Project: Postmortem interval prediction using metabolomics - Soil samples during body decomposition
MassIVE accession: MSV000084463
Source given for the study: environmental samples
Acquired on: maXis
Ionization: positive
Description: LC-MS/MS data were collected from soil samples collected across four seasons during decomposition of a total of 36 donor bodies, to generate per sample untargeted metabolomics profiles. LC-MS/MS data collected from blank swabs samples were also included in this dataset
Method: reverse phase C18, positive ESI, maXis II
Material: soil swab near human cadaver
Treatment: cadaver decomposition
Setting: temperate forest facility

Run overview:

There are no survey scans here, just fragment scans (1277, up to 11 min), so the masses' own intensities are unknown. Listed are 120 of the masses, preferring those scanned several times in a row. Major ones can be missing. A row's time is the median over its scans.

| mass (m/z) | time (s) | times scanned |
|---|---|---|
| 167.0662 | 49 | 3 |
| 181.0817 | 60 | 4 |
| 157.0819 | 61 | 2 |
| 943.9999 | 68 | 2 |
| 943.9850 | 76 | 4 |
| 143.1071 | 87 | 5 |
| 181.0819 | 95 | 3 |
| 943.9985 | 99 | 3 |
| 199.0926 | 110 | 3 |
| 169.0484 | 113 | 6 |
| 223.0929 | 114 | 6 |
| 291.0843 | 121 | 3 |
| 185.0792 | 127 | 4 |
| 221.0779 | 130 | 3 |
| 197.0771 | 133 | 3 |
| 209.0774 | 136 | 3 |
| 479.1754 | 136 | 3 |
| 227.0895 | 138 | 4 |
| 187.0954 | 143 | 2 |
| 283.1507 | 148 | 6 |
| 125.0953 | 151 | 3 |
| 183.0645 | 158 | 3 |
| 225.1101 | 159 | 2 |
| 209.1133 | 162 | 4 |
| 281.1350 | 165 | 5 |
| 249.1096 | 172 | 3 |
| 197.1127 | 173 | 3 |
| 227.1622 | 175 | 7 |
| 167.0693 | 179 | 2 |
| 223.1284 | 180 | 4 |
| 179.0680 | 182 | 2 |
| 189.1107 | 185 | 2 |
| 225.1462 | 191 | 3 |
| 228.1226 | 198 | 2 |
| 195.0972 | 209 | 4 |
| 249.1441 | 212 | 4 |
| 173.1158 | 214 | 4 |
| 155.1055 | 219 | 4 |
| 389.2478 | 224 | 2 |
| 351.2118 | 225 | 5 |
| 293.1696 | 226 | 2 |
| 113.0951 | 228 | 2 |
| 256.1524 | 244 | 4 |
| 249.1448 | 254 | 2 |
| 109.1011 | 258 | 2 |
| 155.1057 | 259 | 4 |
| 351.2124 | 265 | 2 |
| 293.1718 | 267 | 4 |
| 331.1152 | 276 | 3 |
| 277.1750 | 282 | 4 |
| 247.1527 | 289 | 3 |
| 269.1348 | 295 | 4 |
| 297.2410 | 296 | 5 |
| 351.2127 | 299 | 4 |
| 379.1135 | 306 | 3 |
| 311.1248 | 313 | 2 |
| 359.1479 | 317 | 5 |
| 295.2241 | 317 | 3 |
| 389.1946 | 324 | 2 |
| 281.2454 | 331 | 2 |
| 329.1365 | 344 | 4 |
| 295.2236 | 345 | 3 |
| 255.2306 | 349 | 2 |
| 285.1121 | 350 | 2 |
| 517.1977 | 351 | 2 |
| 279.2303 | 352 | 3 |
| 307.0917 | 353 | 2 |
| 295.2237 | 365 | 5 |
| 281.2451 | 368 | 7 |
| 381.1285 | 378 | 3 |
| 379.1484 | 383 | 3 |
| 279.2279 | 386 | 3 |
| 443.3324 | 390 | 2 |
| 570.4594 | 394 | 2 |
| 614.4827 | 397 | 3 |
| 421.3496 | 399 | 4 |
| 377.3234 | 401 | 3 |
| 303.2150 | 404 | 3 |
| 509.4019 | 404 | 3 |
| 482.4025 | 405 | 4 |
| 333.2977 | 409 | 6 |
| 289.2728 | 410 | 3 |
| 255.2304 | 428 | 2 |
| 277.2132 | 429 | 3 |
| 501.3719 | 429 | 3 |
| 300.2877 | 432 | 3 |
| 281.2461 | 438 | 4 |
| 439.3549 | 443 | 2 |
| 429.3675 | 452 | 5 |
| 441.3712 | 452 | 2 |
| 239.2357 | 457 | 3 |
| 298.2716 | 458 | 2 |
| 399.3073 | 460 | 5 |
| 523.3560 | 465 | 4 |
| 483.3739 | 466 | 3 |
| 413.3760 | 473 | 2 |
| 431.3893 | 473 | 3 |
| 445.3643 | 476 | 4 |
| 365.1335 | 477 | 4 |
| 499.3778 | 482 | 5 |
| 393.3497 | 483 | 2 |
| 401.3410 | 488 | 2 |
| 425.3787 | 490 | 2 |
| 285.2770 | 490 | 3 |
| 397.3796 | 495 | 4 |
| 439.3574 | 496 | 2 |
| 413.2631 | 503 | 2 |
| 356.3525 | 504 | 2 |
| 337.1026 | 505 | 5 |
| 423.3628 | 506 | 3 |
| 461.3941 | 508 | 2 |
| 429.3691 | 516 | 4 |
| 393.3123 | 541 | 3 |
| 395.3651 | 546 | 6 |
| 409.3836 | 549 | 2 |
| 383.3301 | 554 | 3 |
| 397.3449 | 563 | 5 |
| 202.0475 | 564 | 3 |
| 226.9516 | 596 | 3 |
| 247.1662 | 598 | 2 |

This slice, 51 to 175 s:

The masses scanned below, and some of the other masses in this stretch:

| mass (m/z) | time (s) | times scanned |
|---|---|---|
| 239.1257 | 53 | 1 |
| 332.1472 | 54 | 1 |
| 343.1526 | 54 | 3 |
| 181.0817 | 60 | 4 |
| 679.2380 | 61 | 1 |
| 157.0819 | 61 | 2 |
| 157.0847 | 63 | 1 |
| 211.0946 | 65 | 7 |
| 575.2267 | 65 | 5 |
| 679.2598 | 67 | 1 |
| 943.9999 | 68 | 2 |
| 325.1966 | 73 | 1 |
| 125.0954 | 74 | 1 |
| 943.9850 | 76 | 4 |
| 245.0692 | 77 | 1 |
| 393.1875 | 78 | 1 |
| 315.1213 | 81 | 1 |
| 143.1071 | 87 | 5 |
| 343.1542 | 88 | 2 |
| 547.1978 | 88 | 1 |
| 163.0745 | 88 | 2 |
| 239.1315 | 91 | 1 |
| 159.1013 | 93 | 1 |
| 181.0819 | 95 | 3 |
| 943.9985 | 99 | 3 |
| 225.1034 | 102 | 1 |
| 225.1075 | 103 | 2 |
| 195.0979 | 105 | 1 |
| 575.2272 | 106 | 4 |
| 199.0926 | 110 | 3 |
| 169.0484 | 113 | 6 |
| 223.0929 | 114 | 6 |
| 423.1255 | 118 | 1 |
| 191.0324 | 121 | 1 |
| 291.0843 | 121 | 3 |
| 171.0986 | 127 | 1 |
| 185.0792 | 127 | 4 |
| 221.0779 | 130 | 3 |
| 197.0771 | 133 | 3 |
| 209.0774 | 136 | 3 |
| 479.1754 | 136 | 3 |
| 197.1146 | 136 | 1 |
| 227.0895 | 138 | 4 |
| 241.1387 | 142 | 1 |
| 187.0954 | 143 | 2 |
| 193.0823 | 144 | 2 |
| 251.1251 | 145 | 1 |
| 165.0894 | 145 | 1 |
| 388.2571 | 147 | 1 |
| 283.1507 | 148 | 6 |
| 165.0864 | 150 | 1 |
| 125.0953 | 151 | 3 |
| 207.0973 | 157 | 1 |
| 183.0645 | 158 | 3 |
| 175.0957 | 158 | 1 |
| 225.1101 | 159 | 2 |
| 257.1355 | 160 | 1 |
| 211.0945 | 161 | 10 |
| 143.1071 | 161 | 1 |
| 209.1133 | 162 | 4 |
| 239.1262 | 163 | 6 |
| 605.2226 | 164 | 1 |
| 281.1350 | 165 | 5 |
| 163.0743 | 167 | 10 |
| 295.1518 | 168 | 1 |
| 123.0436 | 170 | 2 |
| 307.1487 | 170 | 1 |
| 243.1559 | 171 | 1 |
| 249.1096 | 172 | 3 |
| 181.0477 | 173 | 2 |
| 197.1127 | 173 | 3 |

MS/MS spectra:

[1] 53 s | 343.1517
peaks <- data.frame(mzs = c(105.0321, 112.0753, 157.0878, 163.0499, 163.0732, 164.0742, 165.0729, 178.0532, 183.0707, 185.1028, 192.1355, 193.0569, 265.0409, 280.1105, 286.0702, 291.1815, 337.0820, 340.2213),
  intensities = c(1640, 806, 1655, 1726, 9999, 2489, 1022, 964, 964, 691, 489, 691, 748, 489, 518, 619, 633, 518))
Tentative composition C20H23O5+. Much of the strong signal is not assigned to this ion.

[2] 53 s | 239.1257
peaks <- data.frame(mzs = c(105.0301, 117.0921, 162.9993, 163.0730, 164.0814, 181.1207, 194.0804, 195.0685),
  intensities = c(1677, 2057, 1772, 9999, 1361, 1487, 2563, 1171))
Ion formula C13H19O4+; adduct and structure open. This scan alone may not settle the call. Much of the strong signal is not assigned to this ion.

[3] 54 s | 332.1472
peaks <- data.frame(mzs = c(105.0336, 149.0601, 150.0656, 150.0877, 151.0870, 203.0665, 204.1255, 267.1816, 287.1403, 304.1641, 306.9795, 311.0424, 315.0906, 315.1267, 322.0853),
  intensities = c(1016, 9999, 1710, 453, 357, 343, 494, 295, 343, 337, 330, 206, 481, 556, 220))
Ion formula C18H22NO5+; adduct and structure open. This scan alone may not settle the call.
Peaks:
  149.0601 C9H9O2+ loss of C9H13NO3
  105.0336 C7H5O+

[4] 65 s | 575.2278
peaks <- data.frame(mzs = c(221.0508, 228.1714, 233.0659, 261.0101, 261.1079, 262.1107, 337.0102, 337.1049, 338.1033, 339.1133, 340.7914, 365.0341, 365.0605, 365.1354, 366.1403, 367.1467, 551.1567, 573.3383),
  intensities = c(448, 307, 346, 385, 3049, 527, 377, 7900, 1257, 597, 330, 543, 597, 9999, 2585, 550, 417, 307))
Likely formula C31H36O9 ([M+Na]+, ion C31H36NaO9+).
Peaks:
  365.0605 C18H14NaO7+
  261.1079 C13H18NaO4+

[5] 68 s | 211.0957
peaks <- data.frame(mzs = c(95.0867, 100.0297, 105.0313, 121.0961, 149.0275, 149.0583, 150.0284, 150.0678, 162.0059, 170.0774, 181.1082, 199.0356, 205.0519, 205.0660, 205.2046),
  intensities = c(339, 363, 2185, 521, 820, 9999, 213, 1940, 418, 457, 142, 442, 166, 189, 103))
[M+H]+ of C11H14O4, probably 2-(2-Hydroxyethoxy)ethyl benzoate, O=C(OCCOCCO)c1ccccc1. Class: Benzene and substituted derivatives. This scan alone may not settle the call.
Peaks:
  149.0583 C9H9O2+ loss of C2H6O2
Structure candidates for C11H14O4 [M+H]+, most likely first:
  2-(2-Hydroxyethoxy)ethyl benzoate, O=C(OCCOCCO)c1ccccc1: 0.77
  other: 0.23

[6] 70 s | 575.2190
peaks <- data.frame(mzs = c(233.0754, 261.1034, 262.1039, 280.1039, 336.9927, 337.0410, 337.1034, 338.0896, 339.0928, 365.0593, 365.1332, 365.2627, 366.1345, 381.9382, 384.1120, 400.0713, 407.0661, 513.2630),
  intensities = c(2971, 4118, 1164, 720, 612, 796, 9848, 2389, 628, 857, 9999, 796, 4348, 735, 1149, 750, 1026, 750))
Likely formula C31H36O9 ([M+Na]+, ion C31H36NaO9+).
Peaks:
  365.1332 C20H22NaO5+
  365.0593 C18H14NaO7+

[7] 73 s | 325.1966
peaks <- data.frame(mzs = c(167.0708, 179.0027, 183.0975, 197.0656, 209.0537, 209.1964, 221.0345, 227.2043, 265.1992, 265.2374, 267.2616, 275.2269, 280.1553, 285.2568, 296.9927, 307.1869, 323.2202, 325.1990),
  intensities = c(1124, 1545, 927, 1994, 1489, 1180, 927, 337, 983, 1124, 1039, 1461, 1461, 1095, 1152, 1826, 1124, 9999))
Tentative composition C16H30NaO5+. Another ion of the same compound would help confirm this.

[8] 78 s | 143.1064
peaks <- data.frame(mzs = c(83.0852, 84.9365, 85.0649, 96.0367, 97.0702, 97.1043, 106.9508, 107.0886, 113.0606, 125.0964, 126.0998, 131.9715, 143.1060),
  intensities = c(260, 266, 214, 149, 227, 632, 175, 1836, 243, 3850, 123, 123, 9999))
Likely formula C8H14O2 ([M+H]+, ion C8H15O2+). This scan alone may not settle the call.
Peaks:
  143.1060 C8H15O2+ (precursor)
  125.0964 C8H13O+ loss of H2O
  113.0606 C6H9O2+ loss of C2H6
  85.0649 C5H9O+ loss of C3H6O
  83.0852 C6H11+ loss of C2H4O2
Structure candidates for C8H14O2 [M+H]+, most likely first:
  gamma-Octanolactone, CCCCC1CCC(=O)O1: 0.09
  3,6-Octanedione, CCC(=O)CCC(=O)CC: 0.04
  6-methylheptane-2,5-dione, CC(=O)CCC(=O)C(C)C: 0.03
  3-methylheptane-2,6-dione, CC(=O)CCC(C)C(C)=O: 0.03
  2,5-Octanedione, CCCC(=O)CCC(C)=O: 0.03
  other: 0.78

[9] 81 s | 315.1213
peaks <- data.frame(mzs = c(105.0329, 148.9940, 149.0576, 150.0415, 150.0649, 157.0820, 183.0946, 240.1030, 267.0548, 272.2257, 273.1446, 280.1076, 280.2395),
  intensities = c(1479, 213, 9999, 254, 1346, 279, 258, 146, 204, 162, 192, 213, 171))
Tentative composition C18H19O5+. This scan alone may not settle the call. Much of the strong signal is not assigned to this ion.

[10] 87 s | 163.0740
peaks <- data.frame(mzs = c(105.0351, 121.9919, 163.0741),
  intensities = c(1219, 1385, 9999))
Ion formula C10H11O2+; adduct and structure open. This scan alone may not settle the call.

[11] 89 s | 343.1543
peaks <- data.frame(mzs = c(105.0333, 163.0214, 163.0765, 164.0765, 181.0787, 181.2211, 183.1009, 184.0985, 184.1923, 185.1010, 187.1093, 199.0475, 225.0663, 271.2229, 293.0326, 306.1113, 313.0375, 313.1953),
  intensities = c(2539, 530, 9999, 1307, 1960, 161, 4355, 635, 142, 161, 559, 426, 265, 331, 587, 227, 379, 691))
Tentatively Di(propylene glycol) dibenzoate, CC(COCC(C)OC(=O)c1ccccc1)OC(=O)c1ccccc1 or a related isomer (C20H22O5, [M+H]+).
Peaks:
  183.1009 C10H15O3+ loss of C10H8O2
  163.0765 C10H11O2+ loss of C10H12O3
  105.0333 C7H5O+
Structure candidates for C20H22O5 [M+H]+, most likely first:
  Di(propylene glycol) dibenzoate, CC(COCC(C)OC(=O)c1ccccc1)OC(=O)c1ccccc1: 0.31
  2-(2-benzoyloxypropoxy)propyl benzoate, CC(COC(=O)c1ccccc1)OCC(C)OC(=O)c1ccccc1: 0.20
  3-(3-benzoyloxypropoxy)propyl benzoate, O=C(OCCCOCCCOC(=O)c1ccccc1)c1ccccc1: 0.10
  3-(2-benzoyloxypropoxy)propyl benzoate, CC(COCCCOC(=O)c1ccccc1)OC(=O)c1ccccc1: 0.04
  other: 0.35

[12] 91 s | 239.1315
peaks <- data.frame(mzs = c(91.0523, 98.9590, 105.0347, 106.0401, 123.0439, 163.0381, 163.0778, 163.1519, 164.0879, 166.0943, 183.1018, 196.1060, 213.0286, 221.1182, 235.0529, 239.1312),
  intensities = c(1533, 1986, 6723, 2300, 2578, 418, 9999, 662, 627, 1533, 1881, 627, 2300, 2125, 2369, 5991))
Tentative formulas, best first: C10H23O4S+, score 0.47.

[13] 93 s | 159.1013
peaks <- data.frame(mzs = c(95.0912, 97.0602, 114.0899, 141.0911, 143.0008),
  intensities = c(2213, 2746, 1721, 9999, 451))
Likely formula C8H14O3 ([M+H]+, ion C8H15O3+).
Peaks:
  141.0911 C8H13O2+ loss of H2O
Structure candidates for C8H14O3 [M+H]+, most likely first:
  4,4-dimethyl-2,3,8-trioxabicyclo[3.3.1]nonane, CC1(C)OOC2CC1CCO2: 0.13
  1-(1,3-dioxolan-2-yl)cyclopentan-1-ol, OC1(C2OCCO2)CCCC1: 0.06
  3-Oxooctanoic acid, CCCCCC(=O)CC(=O)O: 0.05
  other: 0.76

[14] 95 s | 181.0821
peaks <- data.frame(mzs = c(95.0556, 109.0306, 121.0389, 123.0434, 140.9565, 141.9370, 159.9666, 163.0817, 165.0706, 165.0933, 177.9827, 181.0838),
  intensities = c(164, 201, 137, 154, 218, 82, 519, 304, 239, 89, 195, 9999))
Elutes with scan 13, and together they fit one molecule, C8H14O3, as [M+H]+ there and [M+Na]+ here. That would make the ion C8H14NaO3+.

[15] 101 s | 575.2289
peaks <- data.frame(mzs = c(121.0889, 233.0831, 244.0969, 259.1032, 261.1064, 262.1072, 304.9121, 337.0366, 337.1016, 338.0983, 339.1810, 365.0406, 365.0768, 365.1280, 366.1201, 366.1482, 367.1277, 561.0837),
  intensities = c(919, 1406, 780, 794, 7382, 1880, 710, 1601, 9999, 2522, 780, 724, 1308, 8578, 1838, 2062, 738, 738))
Likely formula C31H36O9 ([M+Na]+, ion C31H36NaO9+). This scan alone may not settle the call.
Peaks:
  367.1277 C23H20NaO3+
  337.1016 C18H18NaO5+
  259.1032 C8H19O9+
  233.0831 C13H13O4+

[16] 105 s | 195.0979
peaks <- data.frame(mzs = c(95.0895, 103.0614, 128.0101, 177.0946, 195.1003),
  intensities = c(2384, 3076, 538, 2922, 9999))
Tentative composition C9H16NaO3+. This scan alone may not settle the call.

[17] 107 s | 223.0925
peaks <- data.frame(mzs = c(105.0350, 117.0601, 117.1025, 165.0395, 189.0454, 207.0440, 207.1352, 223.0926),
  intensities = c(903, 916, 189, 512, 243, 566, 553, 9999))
Tentative composition C10H16NaO4+. This scan alone may not settle the call.

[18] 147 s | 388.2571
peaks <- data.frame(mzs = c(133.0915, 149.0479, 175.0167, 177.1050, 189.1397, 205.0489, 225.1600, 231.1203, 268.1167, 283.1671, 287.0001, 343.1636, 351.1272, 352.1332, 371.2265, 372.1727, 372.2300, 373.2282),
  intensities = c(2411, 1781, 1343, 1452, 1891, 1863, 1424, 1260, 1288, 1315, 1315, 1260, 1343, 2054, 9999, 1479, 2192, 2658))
Tentative composition C16H38NO9+. This scan alone may not settle the call.

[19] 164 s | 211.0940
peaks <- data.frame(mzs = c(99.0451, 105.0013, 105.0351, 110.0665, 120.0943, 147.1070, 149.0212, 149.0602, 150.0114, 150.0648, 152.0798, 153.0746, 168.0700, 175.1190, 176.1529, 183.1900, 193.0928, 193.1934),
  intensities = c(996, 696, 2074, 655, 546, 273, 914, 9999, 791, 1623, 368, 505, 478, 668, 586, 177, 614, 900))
[M+H]+ of C11H14O4, probably 2-(2-Hydroxyethoxy)ethyl benzoate, O=C(OCCOCCO)c1ccccc1. Class: Benzene and substituted derivatives. This scan alone may not settle the call.
Peaks:
  149.0602 C9H9O2+ loss of C2H6O2
  105.0351 C7H5O+ benzoyl
  99.0451 C5H7O2+ loss of C6H8O2
Structure candidates for C11H14O4 [M+H]+, most likely first:
  2-(2-Hydroxyethoxy)ethyl benzoate, O=C(OCCOCCO)c1ccccc1: 0.76
  other: 0.24

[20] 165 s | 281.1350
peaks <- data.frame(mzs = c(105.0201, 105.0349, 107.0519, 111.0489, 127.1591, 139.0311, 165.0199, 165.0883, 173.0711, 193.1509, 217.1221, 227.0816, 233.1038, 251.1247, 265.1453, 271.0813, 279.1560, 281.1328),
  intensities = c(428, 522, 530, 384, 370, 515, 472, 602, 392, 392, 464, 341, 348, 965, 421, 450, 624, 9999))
Mass differences fit CH2O to 251.1247, CH2O2 + H2O to 217.1221.

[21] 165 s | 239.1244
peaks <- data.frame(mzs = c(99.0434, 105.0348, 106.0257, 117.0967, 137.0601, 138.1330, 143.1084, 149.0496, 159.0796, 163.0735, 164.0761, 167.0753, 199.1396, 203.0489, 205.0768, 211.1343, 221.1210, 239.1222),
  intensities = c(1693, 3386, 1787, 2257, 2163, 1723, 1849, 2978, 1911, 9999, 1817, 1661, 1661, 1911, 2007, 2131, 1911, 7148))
Fragments with one fitting formula: 143.1084 C8H15O2+. Tentative formulas, best first: C13H19O4+, score 0.10.

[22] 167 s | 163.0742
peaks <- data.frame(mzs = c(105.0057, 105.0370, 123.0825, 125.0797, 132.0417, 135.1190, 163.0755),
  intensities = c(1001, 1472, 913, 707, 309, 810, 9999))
Tentative composition C10H11O2+. This scan alone may not settle the call.

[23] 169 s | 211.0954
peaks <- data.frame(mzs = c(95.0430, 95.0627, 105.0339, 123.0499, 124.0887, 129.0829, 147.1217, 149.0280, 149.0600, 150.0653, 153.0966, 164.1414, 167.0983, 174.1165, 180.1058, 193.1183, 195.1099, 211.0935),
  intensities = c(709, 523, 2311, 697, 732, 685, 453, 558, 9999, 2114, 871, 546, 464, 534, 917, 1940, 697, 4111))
[M+H]+ of C11H14O4; best candidate, uncertain: 2-(2-Hydroxyethoxy)ethyl benzoate, O=C(OCCOCCO)c1ccccc1.
Peaks:
  149.0600 C9H9O2+ loss of C2H6O2
  105.0339 C7H5O+ loss of C4H10O3
Structure candidates for C11H14O4 [M+H]+, most likely first:
  2-(2-Hydroxyethoxy)ethyl benzoate, O=C(OCCOCCO)c1ccccc1: 0.58
  other: 0.42

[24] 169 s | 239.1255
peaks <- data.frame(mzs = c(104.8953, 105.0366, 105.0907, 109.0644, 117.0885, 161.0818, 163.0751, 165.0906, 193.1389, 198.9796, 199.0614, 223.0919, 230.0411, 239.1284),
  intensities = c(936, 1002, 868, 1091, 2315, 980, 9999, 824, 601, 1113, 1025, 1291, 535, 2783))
Likely formula C13H18O4 ([M+H]+, ion C13H19O4+). Class: Benzene and substituted derivatives. This scan alone may not settle the call.
Peaks:
  239.1284 C13H19O4+ (precursor)
  165.0906 C10H13O2+ loss of C3H6O2
  163.0751 C10H11O2+ loss of C3H8O2
  161.0818 C7H13O4+ loss of C6H6
  109.0644 C7H9O+ loss of C6H10O3
  105.0907 C5H13O2+ loss of C8H6O2

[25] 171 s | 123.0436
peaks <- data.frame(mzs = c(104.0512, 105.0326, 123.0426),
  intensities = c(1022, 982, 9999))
Ion formula C7H7O2+; adduct and structure open. This scan alone may not settle the call.

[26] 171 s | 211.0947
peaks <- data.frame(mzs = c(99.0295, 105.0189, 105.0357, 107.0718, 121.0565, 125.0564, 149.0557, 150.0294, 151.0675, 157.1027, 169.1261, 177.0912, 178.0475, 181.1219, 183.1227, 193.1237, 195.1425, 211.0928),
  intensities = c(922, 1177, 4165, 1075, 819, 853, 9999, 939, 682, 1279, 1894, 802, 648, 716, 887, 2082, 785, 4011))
Ion formula C11H15O4+; adduct and structure open. This scan alone may not settle the call. Much of the strong signal is not assigned to this ion.

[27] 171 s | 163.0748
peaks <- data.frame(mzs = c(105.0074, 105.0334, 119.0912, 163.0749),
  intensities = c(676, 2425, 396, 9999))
Likely formula C10H10O2 ([M+H]+, ion C10H11O2+).
Peaks:
  163.0749 C10H11O2+ (precursor)
  105.0334 C7H5O+ loss of C3H6O
Structure candidates for C10H10O2 [M+H]+, most likely first:
  Allyl benzoate, C=CCOC(=O)c1ccccc1: 0.25
  Benzoylacetone, CC(=O)CC(=O)c1ccccc1: 0.11
  1-(7-methoxycyclohepta-1,3,4,6-tetraen-1-yl)ethanone, COC1=CC=C=CC=C1C(C)=O: 0.07
  other: 0.57

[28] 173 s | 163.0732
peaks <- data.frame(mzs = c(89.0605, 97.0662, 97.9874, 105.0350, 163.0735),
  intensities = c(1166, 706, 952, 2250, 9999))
Tentative composition C10H11O2+. This scan alone may not settle the call.
Peaks:
  163.0735 C10H11O2+ (precursor)
  105.0350 C7H5O+ loss of C3H6O
  97.0662 C6H9O+ loss of C4H2O
Structure candidates, most likely first:
  Allyl benzoate, C=CCOC(=O)c1ccccc1 as [M+H]+: 0.20
  Benzoylacetone, CC(=O)CC(=O)c1ccccc1 as [M+H]+: 0.10
  3-hydroxypropyl benzoate, O=C(OCCCO)c1ccccc1 as [M+H-H2O]+: 0.09
  cyclopropyl benzoate, O=C(OC1CC1)c1ccccc1 as [M+H]+: 0.03
  other: 0.58

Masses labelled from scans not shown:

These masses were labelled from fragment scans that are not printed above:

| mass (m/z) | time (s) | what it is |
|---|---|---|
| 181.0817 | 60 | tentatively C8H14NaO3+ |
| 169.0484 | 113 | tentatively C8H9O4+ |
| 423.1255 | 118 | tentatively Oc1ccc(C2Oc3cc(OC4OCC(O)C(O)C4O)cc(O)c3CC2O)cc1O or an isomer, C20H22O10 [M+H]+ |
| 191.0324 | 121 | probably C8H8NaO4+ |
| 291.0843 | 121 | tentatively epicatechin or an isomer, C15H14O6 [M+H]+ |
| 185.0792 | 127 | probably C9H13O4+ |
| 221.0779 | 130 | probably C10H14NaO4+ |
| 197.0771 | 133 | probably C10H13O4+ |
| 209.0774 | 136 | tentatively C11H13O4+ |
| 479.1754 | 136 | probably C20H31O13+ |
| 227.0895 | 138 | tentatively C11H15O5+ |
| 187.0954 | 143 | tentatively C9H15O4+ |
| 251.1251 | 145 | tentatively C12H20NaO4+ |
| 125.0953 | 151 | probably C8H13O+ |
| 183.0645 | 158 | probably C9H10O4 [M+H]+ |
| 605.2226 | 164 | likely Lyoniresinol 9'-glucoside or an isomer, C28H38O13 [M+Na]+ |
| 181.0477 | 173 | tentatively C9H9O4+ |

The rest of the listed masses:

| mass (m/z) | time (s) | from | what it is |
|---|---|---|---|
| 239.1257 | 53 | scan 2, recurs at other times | probably C13H19O4+ (the spectrum may be mixed) (perhaps background, or a peak's tail) |
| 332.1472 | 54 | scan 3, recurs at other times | probably C18H22NO5+ (perhaps background, or a peak's tail) |
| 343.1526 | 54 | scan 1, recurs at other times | tentatively C20H23O5+ (the spectrum may be mixed) (perhaps background, or a peak's tail) |
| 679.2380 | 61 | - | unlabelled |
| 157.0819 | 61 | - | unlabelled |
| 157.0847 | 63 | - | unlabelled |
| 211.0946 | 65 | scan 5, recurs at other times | likely 2-(2-Hydroxyethoxy)ethyl benzoate, C11H14O4 [M+H]+, usually a lab contaminant (perhaps background, or a peak's tail) |
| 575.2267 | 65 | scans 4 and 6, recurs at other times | probably C31H36O9 [M+Na]+ (perhaps background, or a peak's tail) |
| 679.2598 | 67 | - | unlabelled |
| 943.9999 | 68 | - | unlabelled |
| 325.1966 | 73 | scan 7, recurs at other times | tentatively C16H30NaO5+ (perhaps background, or a peak's tail) |
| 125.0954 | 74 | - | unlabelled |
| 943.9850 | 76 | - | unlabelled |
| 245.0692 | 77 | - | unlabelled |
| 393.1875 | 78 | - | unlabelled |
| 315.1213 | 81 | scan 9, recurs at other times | tentatively C18H19O5+ (the spectrum may be mixed) (perhaps background, or a peak's tail) |
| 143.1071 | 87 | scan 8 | probably C8H14O2 [M+H]+ |
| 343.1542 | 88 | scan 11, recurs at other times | tentatively Di(propylene glycol) dibenzoate or an isomer, C20H22O5 [M+H]+, usually a lab contaminant (perhaps background, or a peak's tail) |
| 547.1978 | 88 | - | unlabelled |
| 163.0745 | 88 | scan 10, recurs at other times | probably C10H11O2+ (perhaps background, or a peak's tail) |
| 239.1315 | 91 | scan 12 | unlabelled |
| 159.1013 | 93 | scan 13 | probably C8H14O3 [M+H]+ |
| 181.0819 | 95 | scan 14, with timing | probably [M+Na]+ of the molecule that gives 159.1013 (C8H14O3) |
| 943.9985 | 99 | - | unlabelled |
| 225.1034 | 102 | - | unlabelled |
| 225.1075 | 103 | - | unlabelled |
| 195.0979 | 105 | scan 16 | tentatively C9H16NaO3+ |
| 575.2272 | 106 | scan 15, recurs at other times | probably C31H36O9 [M+Na]+ (perhaps background, or a peak's tail) |
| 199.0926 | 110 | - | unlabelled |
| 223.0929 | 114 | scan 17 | tentatively C10H16NaO4+ |
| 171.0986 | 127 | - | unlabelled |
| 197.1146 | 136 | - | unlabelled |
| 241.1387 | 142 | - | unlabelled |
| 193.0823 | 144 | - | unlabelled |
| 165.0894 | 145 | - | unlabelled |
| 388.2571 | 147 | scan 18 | tentatively C16H38NO9+ |
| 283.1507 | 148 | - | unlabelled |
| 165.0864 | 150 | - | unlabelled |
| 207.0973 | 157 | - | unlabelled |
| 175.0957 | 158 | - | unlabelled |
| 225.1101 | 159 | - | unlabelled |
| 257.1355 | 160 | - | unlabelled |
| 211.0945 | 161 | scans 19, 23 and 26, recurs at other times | likely 2-(2-Hydroxyethoxy)ethyl benzoate, C11H14O4 [M+H]+, usually a lab contaminant (perhaps background, or a peak's tail) |
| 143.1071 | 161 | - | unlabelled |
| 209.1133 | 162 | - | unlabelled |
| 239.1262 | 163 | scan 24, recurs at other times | probably C13H18O4 [M+H]+ (perhaps background, or a peak's tail) |
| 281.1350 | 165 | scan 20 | unlabelled |
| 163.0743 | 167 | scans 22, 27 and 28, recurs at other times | probably C10H10O2 [M+H]+ (perhaps background, or a peak's tail) |
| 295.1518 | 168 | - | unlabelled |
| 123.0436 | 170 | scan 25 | probably C7H7O2+ |
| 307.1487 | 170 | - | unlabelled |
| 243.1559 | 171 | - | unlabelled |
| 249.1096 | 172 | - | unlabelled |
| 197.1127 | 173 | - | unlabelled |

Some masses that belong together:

- At 93 s, 2 masses probably come from one molecule, C8H14O3: 159.1013 [M+H]+ and 181.0819 [M+Na]+.